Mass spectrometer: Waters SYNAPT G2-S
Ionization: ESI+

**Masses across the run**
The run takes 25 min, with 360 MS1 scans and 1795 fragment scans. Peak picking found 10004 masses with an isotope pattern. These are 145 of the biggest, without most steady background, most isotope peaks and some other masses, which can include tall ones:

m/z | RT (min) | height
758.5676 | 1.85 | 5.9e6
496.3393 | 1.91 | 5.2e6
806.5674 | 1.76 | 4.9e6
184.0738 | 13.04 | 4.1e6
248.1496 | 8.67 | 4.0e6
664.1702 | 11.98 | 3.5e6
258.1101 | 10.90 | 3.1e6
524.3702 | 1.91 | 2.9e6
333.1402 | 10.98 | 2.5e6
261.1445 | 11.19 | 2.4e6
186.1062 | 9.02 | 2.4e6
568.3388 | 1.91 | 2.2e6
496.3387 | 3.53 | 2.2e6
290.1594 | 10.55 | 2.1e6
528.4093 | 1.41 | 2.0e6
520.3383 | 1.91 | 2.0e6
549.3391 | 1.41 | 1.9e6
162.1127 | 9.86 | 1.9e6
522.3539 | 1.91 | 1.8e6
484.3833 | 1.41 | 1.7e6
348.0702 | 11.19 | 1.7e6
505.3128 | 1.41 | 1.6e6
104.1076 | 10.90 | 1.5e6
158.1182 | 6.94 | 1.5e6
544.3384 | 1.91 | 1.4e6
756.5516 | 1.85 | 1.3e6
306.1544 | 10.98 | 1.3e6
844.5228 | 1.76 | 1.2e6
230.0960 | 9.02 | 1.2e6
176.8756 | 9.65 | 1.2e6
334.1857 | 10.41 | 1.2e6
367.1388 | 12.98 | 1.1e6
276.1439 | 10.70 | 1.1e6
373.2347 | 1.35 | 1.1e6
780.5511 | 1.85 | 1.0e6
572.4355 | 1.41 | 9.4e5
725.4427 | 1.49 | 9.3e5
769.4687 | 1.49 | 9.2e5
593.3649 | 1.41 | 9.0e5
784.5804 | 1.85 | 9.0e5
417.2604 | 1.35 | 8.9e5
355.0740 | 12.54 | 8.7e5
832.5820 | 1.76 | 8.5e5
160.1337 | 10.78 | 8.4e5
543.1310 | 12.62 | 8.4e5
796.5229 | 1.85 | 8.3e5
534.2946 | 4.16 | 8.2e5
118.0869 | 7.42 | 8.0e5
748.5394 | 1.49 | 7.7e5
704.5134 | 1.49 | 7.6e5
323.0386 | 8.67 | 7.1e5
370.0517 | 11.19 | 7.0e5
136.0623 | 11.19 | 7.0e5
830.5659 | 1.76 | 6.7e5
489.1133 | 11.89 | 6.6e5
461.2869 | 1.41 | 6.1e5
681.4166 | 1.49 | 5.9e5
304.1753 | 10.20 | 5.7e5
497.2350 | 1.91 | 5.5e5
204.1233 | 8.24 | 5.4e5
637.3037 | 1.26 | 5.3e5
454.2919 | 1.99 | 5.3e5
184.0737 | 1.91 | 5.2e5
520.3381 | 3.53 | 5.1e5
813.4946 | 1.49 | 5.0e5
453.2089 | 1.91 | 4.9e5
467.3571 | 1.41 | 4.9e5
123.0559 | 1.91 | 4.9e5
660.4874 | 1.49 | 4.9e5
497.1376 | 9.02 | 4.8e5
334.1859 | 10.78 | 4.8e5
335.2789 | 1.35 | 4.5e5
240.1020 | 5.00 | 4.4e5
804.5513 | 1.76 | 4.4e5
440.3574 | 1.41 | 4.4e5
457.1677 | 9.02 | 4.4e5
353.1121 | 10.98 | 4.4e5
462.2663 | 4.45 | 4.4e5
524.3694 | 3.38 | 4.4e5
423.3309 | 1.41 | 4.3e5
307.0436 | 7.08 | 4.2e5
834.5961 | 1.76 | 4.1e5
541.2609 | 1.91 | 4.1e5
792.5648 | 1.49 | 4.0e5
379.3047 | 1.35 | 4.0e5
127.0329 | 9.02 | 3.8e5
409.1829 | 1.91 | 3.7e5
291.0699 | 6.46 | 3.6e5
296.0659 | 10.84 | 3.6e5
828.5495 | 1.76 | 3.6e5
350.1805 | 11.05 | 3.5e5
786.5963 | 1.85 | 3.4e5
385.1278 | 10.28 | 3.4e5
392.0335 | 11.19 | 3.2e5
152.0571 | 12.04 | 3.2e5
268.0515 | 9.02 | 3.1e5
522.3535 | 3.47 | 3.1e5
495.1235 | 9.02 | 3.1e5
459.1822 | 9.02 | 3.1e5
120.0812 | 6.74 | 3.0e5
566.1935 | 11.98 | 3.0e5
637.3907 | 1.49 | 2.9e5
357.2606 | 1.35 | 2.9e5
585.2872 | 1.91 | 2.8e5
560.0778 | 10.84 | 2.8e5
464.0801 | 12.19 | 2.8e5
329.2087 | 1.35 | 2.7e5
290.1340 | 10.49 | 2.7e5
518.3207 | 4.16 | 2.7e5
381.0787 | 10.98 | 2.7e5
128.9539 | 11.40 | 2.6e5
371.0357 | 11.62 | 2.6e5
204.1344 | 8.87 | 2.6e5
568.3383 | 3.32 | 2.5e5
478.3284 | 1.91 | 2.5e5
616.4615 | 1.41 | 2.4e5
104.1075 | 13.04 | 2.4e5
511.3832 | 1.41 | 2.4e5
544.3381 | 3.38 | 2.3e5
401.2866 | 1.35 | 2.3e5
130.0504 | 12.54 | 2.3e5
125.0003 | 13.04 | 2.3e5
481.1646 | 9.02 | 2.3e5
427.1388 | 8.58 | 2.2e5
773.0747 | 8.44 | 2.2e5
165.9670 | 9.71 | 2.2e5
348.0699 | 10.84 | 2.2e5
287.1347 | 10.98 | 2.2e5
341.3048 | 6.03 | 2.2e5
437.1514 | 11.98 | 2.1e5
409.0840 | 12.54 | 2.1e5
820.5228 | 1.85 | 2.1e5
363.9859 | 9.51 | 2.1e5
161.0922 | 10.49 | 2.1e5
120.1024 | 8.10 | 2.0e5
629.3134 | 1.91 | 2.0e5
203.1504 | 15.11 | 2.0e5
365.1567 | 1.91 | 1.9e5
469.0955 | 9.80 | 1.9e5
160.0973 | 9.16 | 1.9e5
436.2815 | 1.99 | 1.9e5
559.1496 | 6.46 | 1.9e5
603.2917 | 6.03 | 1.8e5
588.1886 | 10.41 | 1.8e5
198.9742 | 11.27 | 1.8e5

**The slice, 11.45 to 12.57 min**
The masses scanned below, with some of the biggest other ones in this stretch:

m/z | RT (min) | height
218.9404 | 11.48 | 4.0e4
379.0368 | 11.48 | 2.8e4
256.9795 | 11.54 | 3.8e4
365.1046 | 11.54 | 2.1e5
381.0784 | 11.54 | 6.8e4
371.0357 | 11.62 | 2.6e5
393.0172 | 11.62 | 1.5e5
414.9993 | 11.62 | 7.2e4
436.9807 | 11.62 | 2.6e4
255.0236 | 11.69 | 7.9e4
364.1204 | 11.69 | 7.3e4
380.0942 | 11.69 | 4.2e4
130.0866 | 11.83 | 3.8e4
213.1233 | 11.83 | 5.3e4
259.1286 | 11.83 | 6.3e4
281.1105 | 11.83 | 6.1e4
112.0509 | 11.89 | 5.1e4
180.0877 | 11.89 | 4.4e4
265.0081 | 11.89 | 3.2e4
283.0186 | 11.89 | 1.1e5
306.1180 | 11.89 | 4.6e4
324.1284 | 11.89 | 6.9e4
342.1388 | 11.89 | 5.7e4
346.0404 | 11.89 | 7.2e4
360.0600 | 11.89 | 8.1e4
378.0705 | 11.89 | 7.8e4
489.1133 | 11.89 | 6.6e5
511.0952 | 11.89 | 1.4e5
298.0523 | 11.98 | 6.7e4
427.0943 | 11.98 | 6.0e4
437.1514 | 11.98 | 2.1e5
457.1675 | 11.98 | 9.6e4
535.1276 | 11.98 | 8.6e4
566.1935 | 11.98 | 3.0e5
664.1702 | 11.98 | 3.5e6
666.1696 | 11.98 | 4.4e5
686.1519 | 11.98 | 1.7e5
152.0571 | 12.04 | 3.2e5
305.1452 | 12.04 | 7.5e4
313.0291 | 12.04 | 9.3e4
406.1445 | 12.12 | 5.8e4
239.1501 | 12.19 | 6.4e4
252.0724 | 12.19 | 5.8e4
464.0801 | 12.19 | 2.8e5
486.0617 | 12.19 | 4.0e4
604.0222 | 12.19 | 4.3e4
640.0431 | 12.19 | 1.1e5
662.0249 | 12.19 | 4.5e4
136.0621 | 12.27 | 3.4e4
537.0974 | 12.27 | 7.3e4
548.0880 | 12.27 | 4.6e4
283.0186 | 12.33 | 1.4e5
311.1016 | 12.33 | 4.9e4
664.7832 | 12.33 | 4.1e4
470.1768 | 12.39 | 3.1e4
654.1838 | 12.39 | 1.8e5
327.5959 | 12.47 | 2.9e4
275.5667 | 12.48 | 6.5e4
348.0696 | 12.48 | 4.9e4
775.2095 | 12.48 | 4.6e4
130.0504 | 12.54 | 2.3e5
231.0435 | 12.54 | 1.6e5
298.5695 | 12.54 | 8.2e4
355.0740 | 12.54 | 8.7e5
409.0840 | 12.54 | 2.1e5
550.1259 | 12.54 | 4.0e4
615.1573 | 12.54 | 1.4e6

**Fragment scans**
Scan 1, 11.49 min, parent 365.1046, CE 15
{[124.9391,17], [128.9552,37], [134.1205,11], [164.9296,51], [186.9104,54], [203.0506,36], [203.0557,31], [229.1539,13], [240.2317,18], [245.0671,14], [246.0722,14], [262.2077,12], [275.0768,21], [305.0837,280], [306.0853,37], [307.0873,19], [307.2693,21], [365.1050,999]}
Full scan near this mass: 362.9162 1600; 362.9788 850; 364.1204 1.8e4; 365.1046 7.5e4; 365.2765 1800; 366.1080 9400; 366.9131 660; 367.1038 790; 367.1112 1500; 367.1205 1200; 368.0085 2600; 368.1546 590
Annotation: The ion is C12H22NaO11+.
Annotated peaks:
  m/z 365.1050 C12H22NaO11+ precursor
  m/z 305.0837 C10H18NaO9+ (loss of C2H4O2)
  m/z 275.0768 C11H15O8+
  m/z 245.0671 C10H13O7+
  m/z 203.0557 C8H11O6+
Candidates for C12H22O11 [M+Na]+, with the chance of each:
  Melibiose, OCC1OC(OCC2OC(O)C(O)C(O)C2O)C(O)C(O)C1O, p=10%
  OC1OC(COCC2OC(O)C(O)C(O)C2O)C(O)C(O)C1O, p=3%
  other, p=87%

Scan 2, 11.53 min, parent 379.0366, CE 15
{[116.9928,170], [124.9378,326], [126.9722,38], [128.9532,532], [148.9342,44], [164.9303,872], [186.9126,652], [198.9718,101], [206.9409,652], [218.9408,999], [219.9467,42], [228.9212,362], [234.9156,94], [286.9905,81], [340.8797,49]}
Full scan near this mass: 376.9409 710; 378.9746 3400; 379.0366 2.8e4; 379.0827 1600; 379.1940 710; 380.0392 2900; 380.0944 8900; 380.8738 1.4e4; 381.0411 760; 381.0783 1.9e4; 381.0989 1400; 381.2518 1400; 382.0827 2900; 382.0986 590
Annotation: Reads as inorganic or metal-containing ion.

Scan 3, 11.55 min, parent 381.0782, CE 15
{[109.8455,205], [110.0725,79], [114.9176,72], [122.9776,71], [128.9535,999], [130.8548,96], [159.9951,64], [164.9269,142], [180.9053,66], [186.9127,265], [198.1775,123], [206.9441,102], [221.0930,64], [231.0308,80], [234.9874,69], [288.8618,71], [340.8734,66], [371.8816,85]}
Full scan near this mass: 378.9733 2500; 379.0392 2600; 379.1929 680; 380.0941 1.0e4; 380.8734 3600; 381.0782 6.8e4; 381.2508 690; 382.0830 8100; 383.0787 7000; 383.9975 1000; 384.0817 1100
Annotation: Reads as inorganic or metal-containing ion. This scan alone may not settle the call.

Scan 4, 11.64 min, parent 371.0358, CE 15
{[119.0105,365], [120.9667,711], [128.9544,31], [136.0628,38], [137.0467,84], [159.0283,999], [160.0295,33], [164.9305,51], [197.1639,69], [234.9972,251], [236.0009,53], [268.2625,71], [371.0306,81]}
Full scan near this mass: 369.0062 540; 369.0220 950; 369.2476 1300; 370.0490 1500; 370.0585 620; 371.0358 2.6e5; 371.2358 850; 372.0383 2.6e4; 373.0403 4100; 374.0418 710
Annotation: [M+Na]+ of C10H13N4O8P, probably Inosine-5'-monophosphate, O=c1nc[nH]c2c1ncn2C1OC(COP(=O)(O)O)C(O)C1O. Likely class: Purine nucleotides.
Annotated peaks:
  m/z 159.0283 C5H4N4NaO+
  m/z 137.0467 C5H5N4O+ from *n1cnc2c(=O)nc[nH]c21
  m/z 119.0105 C5H4NaO2+
Candidates for C10H13N4O8P [M+Na]+, with the chance of each:
  Inosine-5'-monophosphate, O=c1nc[nH]c2c1ncn2C1OC(COP(=O)(O)O)C(O)C1O, p=70%
  other, p=30%

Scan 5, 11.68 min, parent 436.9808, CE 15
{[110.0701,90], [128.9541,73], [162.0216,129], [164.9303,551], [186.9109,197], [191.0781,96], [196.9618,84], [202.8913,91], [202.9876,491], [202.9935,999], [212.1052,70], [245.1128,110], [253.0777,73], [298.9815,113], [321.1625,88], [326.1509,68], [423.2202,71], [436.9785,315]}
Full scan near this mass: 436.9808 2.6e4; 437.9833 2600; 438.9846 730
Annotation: Reads as inorganic or metal-containing ion. This scan alone may not settle the call.

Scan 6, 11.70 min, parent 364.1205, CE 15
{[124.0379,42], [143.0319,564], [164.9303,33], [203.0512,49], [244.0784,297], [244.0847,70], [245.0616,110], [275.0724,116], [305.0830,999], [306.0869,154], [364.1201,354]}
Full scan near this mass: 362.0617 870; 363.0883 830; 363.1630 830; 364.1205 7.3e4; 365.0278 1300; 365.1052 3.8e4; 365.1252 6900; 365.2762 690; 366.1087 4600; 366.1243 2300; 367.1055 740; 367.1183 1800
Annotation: The ion is C12H23NNaO10+. This scan alone may not settle the call.

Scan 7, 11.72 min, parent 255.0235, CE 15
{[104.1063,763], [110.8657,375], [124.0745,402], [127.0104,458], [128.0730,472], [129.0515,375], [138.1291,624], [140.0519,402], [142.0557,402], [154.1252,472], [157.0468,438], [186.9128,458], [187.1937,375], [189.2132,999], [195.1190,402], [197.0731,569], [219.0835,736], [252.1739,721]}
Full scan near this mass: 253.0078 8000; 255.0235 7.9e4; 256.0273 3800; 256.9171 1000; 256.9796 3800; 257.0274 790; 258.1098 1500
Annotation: Likely formula C5H13O8P ([M+Na]+, ion C5H13NaO8P+). Some main peaks are unassigned, so the spectrum may be mixed.

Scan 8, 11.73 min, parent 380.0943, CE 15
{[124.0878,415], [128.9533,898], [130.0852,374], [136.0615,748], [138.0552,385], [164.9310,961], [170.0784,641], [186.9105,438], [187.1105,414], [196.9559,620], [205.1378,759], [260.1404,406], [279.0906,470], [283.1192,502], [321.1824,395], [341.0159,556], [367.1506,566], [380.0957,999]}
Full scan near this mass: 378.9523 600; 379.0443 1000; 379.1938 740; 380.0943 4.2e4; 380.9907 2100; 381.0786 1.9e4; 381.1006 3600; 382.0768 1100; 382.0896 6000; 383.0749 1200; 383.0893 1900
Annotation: Ion formula probably C12H23KNO10+. This ion alone may not settle the call. Some main peaks are unassigned, so the spectrum may be mixed.

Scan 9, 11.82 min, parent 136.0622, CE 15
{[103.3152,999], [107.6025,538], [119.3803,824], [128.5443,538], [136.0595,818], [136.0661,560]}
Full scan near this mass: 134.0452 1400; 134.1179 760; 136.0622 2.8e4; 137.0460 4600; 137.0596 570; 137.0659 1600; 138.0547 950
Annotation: Ion formula probably C5H6N5+. This scan alone may not settle the call. Some main peaks are unassigned, so the spectrum may be mixed.

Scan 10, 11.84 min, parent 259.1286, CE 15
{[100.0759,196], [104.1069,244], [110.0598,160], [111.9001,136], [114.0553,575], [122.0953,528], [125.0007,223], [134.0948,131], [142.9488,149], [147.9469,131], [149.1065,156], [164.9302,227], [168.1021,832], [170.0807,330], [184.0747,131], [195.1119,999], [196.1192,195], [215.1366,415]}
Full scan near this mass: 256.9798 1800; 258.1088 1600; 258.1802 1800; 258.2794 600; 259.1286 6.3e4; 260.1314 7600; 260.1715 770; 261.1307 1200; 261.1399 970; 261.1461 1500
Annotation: Ion formula probably C11H19N2O5+. Likely class: Carboxylic acids and derivatives.
Annotated peaks:
  m/z 168.1021 C9H14NO2+ (loss of C2H5NO3)
  m/z 114.0553 C5H8NO2+ (loss of C6H11NO3)
  m/z 110.0598 C6H8NO+ (loss of C5H11NO4)
  m/z 104.1069 C5H14NO+ (loss of C6H5NO4)
  m/z 100.0759 C5H10NO+ (loss of C6H9NO4)

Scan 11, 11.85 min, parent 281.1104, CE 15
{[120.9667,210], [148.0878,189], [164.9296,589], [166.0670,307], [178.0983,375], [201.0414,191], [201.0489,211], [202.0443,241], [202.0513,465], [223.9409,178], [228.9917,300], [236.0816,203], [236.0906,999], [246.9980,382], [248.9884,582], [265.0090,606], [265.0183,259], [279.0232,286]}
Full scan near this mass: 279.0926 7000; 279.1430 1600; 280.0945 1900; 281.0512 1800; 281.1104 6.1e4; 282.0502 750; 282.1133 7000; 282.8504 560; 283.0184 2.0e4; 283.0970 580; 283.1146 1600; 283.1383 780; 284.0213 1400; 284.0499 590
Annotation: Ion formula probably C11H18N2NaO5+. This ion alone may not settle the call. Some main peaks are unassigned, so the spectrum may be mixed.

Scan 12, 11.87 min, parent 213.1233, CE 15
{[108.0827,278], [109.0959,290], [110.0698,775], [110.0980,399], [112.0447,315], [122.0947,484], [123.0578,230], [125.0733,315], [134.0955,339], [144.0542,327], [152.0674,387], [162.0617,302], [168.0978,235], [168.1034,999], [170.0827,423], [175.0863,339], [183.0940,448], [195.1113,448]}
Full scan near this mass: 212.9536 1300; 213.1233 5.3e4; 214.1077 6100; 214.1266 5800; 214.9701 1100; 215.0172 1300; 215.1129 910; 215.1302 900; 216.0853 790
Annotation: Ion formula probably C10H17N2O3+.

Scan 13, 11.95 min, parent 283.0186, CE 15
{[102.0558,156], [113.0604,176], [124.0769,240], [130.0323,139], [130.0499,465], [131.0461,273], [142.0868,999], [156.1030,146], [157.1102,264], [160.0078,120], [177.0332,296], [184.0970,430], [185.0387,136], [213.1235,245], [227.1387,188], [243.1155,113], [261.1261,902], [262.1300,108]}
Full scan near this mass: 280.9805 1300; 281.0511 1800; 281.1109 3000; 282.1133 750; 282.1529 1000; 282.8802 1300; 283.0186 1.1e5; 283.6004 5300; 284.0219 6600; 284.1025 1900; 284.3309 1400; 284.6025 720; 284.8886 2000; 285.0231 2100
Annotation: Ion formula probably C6H13NaO9P+. This scan alone may not settle the call. Some main peaks are unassigned, so the spectrum may be mixed.

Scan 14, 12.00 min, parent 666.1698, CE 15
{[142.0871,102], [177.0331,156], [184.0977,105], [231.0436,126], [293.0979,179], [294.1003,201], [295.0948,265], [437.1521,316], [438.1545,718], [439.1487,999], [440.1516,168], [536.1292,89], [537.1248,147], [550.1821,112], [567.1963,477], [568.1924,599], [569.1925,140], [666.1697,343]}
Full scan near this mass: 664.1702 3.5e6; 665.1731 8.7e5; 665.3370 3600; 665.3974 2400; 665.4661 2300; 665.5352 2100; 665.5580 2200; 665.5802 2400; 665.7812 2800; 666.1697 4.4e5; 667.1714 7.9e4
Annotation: Fragments with one fitting formula: 142.0871 C7H12NO2+. Formula: undetermined. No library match.

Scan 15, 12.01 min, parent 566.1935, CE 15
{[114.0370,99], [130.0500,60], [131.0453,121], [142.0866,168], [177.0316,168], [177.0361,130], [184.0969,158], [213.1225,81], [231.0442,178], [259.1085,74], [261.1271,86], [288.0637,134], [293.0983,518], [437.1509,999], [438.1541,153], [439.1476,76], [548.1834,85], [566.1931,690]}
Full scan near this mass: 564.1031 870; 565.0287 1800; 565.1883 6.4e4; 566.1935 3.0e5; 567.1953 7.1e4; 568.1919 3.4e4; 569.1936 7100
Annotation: Fragments with one fitting formula: 130.0500 C5H8NO3+. Candidate ion formulas, none certain: C26H30F2N3O9+, score 0.16. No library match.

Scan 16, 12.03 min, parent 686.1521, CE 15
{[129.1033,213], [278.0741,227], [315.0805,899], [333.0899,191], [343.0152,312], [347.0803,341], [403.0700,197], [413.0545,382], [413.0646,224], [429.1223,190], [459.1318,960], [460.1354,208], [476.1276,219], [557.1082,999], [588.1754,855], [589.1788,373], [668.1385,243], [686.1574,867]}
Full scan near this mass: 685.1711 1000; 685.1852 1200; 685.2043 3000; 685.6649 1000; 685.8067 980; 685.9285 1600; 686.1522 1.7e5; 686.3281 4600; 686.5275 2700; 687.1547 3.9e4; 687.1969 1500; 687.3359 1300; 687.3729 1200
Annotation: Fragments with one fitting formula: 129.1033 C6H13N2O+. Formula: undetermined. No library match.

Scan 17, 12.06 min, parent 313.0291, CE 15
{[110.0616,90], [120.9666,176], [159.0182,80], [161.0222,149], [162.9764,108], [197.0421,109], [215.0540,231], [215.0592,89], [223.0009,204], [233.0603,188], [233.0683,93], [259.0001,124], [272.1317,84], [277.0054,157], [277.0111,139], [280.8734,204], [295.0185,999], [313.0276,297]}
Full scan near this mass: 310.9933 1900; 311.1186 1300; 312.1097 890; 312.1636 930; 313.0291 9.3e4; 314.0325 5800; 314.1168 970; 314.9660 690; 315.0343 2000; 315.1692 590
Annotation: The ion is C7H15NaO10P+.
Annotated peaks:
  m/z 313.0276 C7H15NaO10P+ precursor
  m/z 295.0185 C7H13NaO9P+ (loss of H2O)
  m/z 223.0009 C6H8O7P+
  m/z 215.0540 C7H12NaO6+ (loss of H3PO4)
  m/z 162.9764 C2H5NaO5P+ (loss of C5H10O5)
  m/z 159.0182 C4H9NaO3P+ (loss of C3H6O7)
Candidates for C7H15O10P [M+Na]+, with the chance of each:
  O=CC(O)C(O)C(O)C(O)C(O)COP(=O)(O)O, p=14%
  Sedoheptulose 7-phosphate, O=C(CO)C(O)C(O)C(O)C(O)COP(=O)(O)O, p=9%
  glycero-manno-heptose 7-phosphate, O=P(O)(O)OCC(O)C1OC(O)C(O)C(O)C1O, p=7%
  other, p=70%

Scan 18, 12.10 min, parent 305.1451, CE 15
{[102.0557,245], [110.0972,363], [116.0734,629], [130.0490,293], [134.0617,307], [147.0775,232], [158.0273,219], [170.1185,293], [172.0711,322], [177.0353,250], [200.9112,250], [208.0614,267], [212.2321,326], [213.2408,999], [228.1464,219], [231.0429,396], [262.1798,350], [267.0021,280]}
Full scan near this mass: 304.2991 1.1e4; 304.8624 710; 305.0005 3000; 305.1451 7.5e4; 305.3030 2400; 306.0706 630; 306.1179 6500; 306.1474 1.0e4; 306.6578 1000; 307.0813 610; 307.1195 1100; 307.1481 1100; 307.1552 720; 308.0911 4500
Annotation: The ion is C11H21N4O6+. This scan alone may not settle the call. Some main peaks are unassigned, so the spectrum may be mixed.

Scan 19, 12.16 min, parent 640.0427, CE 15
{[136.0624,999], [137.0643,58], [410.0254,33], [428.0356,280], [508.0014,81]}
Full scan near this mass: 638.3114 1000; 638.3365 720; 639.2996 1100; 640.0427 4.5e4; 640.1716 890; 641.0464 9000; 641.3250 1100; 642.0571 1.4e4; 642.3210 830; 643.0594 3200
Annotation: [M+H]+ of C15H24N5O17P3; a weak lead is Nc1ncnc2c1ncn2C1OC(COP(=O)(O)OP(=O)(O)OCC(O)C(O)C(O)C=O)C(O)C1OP(=O)(O)O or something close to it. Likely class: Purine nucleotides.
Annotated peaks:
  m/z 136.0624 C5H6N5+
Candidates for C15H24N5O17P3 [M+H]+, with the chance of each:
  Nc1ncnc2c1ncn2C1OC(COP(=O)(O)OP(=O)(O)OCC(O)C(O)C(O)C=O)C(O)C1OP(=O)(O)O, p=14%
  Nc1ncnc2c1ncn2C1OC(COP(=O)(O)OP(=O)(O)OCC2OC(O)C(O)C2O)C(O)C1OP(=O)(O)O, p=5%
  ADP-ribose 2'-phosphate, Nc1ncnc2c1ncn2C1OC(COP(=O)(O)OP(=O)(O)OC2OC(CO)C(O)C2O)C(O)C1OP(=O)(O)O, p=3%
  other, p=78%

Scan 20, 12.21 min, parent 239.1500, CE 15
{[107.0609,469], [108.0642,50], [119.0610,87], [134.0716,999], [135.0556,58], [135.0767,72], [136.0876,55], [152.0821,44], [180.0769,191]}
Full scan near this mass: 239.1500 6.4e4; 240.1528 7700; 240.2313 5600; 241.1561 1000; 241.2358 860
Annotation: Precursor loses C3H9N to 180.0769. Candidate ion formulas, none certain: C11H19N4O2+, score 0.83. If C11H19N4O2+: assigned product ions: 180.0769 C8H10N3O2+, 152.0821 C7H10N3O+, 136.0876 C7H10N3+, 135.0556 C7H7N2O+, 134.0716 C7H8N3+, 119.0610 C7H7N2+, 107.0609 C6H7N2+. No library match.

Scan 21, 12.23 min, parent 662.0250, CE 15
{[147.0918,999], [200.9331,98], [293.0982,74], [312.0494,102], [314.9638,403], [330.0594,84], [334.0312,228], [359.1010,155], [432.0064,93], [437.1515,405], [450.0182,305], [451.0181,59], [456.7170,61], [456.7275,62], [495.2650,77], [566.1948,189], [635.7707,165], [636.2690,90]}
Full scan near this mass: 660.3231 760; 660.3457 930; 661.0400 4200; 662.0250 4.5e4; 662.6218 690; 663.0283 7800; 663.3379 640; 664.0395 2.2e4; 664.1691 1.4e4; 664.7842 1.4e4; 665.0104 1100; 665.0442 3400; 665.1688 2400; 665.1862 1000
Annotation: Comes out with scan 19, and together they fit one molecule, C15H24N5O17P3, as [M+H]+ there and [M+Na]+ here. Going by this scan only: [M+Na]+ of C15H24N5O17P3; a weak lead is ADP-ribose 2'-phosphate, Nc1ncnc2c1ncn2C1OC(COP(=O)(O)OP(=O)(O)OC2OC(CO)C(O)C2O)C(O)C1OP(=O)(O)O or something close to it. Likely class: Purine nucleotides.
Annotated peaks:
  m/z 147.0918 C9H11N2+
Candidates for C15H24N5O17P3 [M+Na]+, with the chance of each:
  ADP-ribose 2'-phosphate, Nc1ncnc2c1ncn2C1OC(COP(=O)(O)OP(=O)(O)OC2OC(CO)C(O)C2O)C(O)C1OP(=O)(O)O, p=18%
  other, p=82%

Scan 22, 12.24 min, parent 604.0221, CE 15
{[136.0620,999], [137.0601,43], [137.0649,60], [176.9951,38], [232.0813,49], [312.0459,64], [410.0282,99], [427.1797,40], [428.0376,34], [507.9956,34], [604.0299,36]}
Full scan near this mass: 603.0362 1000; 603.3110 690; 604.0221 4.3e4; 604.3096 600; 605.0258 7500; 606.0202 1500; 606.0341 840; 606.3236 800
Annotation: Appears at about the same time as scan 19, and together they fit one molecule, C15H24N5O17P3, as [M+H]+ there and [M+H-2H2O]+ here. That would make the ion C15H21N5O15P3+.
Annotated peaks:
  m/z 604.0299 C15H21N5O15P3+ precursor
  m/z 136.0620 C5H6N5+
Candidates for C15H22N5O16P3 [M+H-H2O]+, with the chance of each:
  ADP-ribose 1"-2" cyclic phosphate, Nc1ncnc2c1ncn2C1OC(COP(=O)(O)OP(=O)(O)OCC2OC3OP(=O)(O)OC3C2O)C(O)C1O, p=10%
  other, p=90%

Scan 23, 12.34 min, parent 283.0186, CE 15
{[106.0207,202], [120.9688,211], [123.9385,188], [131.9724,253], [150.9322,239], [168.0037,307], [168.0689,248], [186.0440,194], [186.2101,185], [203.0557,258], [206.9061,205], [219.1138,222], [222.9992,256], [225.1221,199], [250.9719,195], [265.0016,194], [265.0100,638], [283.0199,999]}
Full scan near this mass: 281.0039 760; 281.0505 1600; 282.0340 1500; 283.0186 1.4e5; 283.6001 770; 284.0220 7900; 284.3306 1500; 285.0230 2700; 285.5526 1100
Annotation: Ion formula probably C6H13NaO9P+. Some main peaks are unassigned, so the spectrum may be mixed.

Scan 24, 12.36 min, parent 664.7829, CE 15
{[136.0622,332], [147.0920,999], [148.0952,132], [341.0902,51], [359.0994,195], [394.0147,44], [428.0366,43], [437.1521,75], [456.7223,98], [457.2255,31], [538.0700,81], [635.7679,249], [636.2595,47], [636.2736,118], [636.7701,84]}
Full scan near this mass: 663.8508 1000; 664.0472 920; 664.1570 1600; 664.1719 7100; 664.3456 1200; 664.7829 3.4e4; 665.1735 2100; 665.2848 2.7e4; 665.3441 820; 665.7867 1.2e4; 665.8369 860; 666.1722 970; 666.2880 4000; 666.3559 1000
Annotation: Reads as multiply charged ion. This ion alone may not settle the call. The spectrum may be mixed.

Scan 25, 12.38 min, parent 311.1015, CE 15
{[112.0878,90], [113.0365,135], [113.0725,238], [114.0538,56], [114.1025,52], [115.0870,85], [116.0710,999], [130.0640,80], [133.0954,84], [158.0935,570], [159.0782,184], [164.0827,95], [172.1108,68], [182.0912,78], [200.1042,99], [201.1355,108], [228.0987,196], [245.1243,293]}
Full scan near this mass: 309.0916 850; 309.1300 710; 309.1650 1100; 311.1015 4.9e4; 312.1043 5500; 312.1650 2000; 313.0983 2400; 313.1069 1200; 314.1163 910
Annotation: Likely formula C9H18N4O6S ([M+H]+, ion C9H19N4O6S+). Likely class: Carboxylic acids and derivatives.
Annotated peaks:
  m/z 245.1243 C9H17N4O4+ (loss of H2O2S)
  m/z 228.0987 C9H14N3O4+
  m/z 201.1355 C8H17N4O2+ (loss of CH2O4S)
  m/z 200.1042 C8H14N3O3+ (loss of CH5NO3S)
  m/z 164.0827 C8H10N3O+
  m/z 158.0935 C6H12N3O2+ (loss of C3H7NO4S)
  m/z 116.0710 C5H10NO2+ (loss of C4H9N3O4S)
  m/z 115.0870 C5H11N2O+ (loss of C4H8N2O5S)
  m/z 114.1025 C5H12N3+ (loss of C4H7NO6S)
  m/z 112.0878 C5H10N3+ (loss of C4H9NO6S)

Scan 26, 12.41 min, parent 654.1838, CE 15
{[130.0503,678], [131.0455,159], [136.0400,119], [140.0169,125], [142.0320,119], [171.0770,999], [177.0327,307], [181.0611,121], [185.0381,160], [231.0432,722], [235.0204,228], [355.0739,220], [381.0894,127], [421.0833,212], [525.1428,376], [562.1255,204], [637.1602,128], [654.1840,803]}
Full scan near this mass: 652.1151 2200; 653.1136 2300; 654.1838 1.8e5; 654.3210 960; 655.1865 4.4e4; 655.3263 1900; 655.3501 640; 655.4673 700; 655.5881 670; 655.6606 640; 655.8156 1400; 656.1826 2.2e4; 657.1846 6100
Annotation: Ion formula probably C22H36N7O12S2+.
Annotated peaks:
  m/z 654.1840 C22H36N7O12S2+ precursor
  m/z 637.1602 C22H33N6O12S2+ (loss of NH3)
  m/z 562.1255 C15H28N7O12S2+ (loss of C7H8)
  m/z 185.0381 C7H9N2O2S+
  m/z 181.0611 C8H9N2O3+
  m/z 171.0770 C7H11N2O3+
  m/z 142.0320 C6H8NOS+
  m/z 140.0169 C6H6NOS+
  m/z 136.0400 C7H6NO2+
  m/z 131.0455 C4H7N2O3+
  m/z 130.0503 C5H8NO3+

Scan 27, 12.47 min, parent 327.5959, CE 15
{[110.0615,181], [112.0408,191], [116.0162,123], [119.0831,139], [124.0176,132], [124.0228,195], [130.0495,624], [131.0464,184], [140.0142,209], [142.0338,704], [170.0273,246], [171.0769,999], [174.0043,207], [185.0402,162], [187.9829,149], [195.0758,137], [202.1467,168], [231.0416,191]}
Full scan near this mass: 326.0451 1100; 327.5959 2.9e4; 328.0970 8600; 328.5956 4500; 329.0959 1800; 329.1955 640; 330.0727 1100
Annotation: Formula: undetermined. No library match.

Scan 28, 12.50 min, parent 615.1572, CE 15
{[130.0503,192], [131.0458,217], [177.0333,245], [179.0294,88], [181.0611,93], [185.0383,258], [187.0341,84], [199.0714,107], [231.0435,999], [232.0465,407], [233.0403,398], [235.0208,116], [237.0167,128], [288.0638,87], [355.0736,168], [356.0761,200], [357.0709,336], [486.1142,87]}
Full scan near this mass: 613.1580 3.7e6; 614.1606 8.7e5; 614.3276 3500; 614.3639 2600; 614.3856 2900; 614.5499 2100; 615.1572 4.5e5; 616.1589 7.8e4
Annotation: Fragments with one fitting formula: 130.0503 C5H8NO3+. Formula: undetermined. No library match.

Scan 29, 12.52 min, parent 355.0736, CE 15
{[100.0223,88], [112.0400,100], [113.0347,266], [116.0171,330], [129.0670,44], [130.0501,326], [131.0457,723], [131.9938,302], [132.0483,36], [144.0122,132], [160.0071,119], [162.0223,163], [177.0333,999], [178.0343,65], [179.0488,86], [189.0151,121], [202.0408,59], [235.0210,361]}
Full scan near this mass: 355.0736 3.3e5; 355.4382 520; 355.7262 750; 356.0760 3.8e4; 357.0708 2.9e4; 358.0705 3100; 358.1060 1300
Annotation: [M+H]+ of C10H18N4O6S2; a weak lead is Cys-Gly disulfide, NC(CSSCC(N)C(=O)NCC(=O)O)C(=O)NCC(=O)O or something close to it.
Annotated peaks:
  m/z 235.0210 C7H11N2O3S2+ (loss of C3H8N2O3)
  m/z 179.0488 C5H11N2O3S+ (loss of C5H8N2O3S)
  m/z 177.0333 C5H9N2O3S+ (loss of C5H10N2O3S)
  m/z 162.0223 C5H8NO3S+ (loss of C5H11N3O3S)
  m/z 160.0071 C5H6NO3S+ (loss of C5H13N3O3S)
  m/z 144.0122 C5H6NO2S+
  m/z 131.0457 C4H7N2O3+
  m/z 130.0501 C5H8NO3+
  m/z 129.0670 C5H9N2O2+
  m/z 116.0171 C4H6NOS+
  m/z 113.0347 C4H5N2O2+
  m/z 112.0400 C5H6NO2+
  m/z 100.0223 C4H6NS+
Candidates for C10H18N4O6S2 [M+H]+, with the chance of each:
  Cys-Gly disulfide, NC(CSSCC(N)C(=O)NCC(=O)O)C(=O)NCC(=O)O, p=40%
  other, p=60%

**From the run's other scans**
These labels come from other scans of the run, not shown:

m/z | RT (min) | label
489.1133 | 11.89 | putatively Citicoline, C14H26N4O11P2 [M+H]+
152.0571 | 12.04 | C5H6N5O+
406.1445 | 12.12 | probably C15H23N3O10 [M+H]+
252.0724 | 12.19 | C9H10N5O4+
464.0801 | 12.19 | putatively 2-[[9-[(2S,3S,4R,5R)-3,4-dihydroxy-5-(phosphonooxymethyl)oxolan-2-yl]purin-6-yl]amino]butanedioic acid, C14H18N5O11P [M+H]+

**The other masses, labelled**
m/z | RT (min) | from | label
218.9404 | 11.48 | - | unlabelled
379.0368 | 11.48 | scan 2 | probably an inorganic or metal-containing ion
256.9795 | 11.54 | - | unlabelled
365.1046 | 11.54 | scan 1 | C12H22NaO11+
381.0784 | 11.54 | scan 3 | probably an inorganic or metal-containing ion
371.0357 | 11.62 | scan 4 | likely Inosine-5'-monophosphate, C10H13N4O8P [M+Na]+
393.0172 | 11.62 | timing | probably [M+2Na-H]+ of the molecule that gives 371.0357 (likely Inosine-5'-monophosphate)
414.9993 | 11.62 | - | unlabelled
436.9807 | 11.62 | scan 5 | probably an inorganic or metal-containing ion
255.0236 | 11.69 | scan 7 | probably C5H13O8P [M+Na]+ (the spectrum may be mixed)
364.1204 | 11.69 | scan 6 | probably C12H23NNaO10+
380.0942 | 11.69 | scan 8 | tentatively C12H23KNO10+ (the spectrum may be mixed)
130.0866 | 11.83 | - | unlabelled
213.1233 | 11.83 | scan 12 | tentatively C10H17N2O3+
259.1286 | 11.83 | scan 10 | tentatively C11H19N2O5+
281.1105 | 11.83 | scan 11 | tentatively C11H18N2NaO5+ (the spectrum may be mixed)
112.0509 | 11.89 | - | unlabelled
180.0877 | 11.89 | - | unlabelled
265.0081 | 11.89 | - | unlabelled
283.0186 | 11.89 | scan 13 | tentatively C6H13NaO9P+ (the spectrum may be mixed)
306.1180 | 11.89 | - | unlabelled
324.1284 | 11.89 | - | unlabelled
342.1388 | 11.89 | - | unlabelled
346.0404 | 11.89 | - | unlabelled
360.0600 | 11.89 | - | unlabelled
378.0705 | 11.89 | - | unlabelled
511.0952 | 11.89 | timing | probably [M+Na]+ of the molecule that gives 489.1133 (putatively Citicoline)
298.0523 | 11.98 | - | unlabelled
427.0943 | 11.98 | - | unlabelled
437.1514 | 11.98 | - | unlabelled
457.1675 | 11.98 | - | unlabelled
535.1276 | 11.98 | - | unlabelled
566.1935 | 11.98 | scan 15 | unlabelled
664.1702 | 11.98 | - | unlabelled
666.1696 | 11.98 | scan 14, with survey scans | probably an isotope peak of 664.1702
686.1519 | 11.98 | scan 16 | unlabelled
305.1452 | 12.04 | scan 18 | probably C11H21N4O6+ (the spectrum may be mixed)
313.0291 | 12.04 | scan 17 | C7H15NaO10P+
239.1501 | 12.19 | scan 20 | unlabelled
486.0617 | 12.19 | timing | probably [M+Na]+ of the molecule that gives 464.0801 (C14H18N5O11P)
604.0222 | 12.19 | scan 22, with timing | probably [M+H-2H2O]+ of the molecule that gives 640.0431 (C15H24N5O17P3)
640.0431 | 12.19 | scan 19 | tentatively Nc1ncnc2c1ncn2C1OC(COP(=O)(O)OP(=O)(O)OCC(O)C(O)C(O)C=O)C(O)C1OP(=O)(O)O or an isomer, C15H24N5O17P3 [M+H]+
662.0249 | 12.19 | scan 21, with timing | tentatively ADP-ribose 2'-phosphate or an isomer, C15H24N5O17P3 [M+Na]+, though it may just be [M+Na]+ of the molecule that gives 640.0431 (C15H24N5O17P3)
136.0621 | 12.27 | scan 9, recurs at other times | tentatively C5H6N5+ (the spectrum may be mixed) (perhaps background, or a peak's tail)
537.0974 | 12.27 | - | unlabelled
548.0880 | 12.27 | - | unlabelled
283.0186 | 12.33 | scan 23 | tentatively C6H13NaO9P+ (the spectrum may be mixed)
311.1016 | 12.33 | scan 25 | probably C9H18N4O6S [M+H]+
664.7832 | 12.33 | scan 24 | probably a multiply charged ion
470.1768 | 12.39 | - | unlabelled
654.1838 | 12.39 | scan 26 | tentatively C22H36N7O12S2+
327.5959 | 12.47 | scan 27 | unlabelled
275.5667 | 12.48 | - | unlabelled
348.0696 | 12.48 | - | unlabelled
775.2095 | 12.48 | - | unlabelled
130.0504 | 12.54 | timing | probably an in-source fragment of the molecule that gives 355.0740 (tentatively Cys-Gly disulfide or an isomer)
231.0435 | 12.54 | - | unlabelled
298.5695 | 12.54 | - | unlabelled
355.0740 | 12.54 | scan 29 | tentatively Cys-Gly disulfide or an isomer, C10H18N4O6S2 [M+H]+
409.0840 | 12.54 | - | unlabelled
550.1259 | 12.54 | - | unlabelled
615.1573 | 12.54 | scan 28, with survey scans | probably an isotope peak of 613.1588

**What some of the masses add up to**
- At 11.62 min, 2 masses probably come from one molecule, likely Inosine-5'-monophosphate (C10H13N4O8P): 371.0357 [M+Na]+ and 393.0172 [M+2Na-H]+.
- At 11.89 min, 2 masses probably come from one molecule, putatively Citicoline (C14H26N4O11P2): 489.1133 [M+H]+ and 511.0952 [M+Na]+.
- At 12.19 min, 2 masses probably come from one molecule, putatively 2-[[9-[(2S,3S,4R,5R)-3,4-dihydroxy-5-(phosphonooxymethyl)oxolan-2-yl]purin-6-yl]amino]butanedioic acid (C14H18N5O11P): 464.0801 [M+H]+ and 486.0617 [M+Na]+.
- At 12.19 min, 2 masses probably come from one molecule, tentatively Nc1ncnc2c1ncn2C1OC(COP(=O)(O)OP(=O)(O)OCC(O)C(O)C(O)C=O)C(O)C1OP(=O)(O)O or an isomer (C15H24N5O17P3): 640.0431 [M+H]+ and 604.0222 [M+H-2H2O]+.
- At 12.54 min, 2 masses probably come from one molecule, tentatively Cys-Gly disulfide or an isomer (C10H18N4O6S2): 355.0740 [M+H]+ and 130.0504 fragment.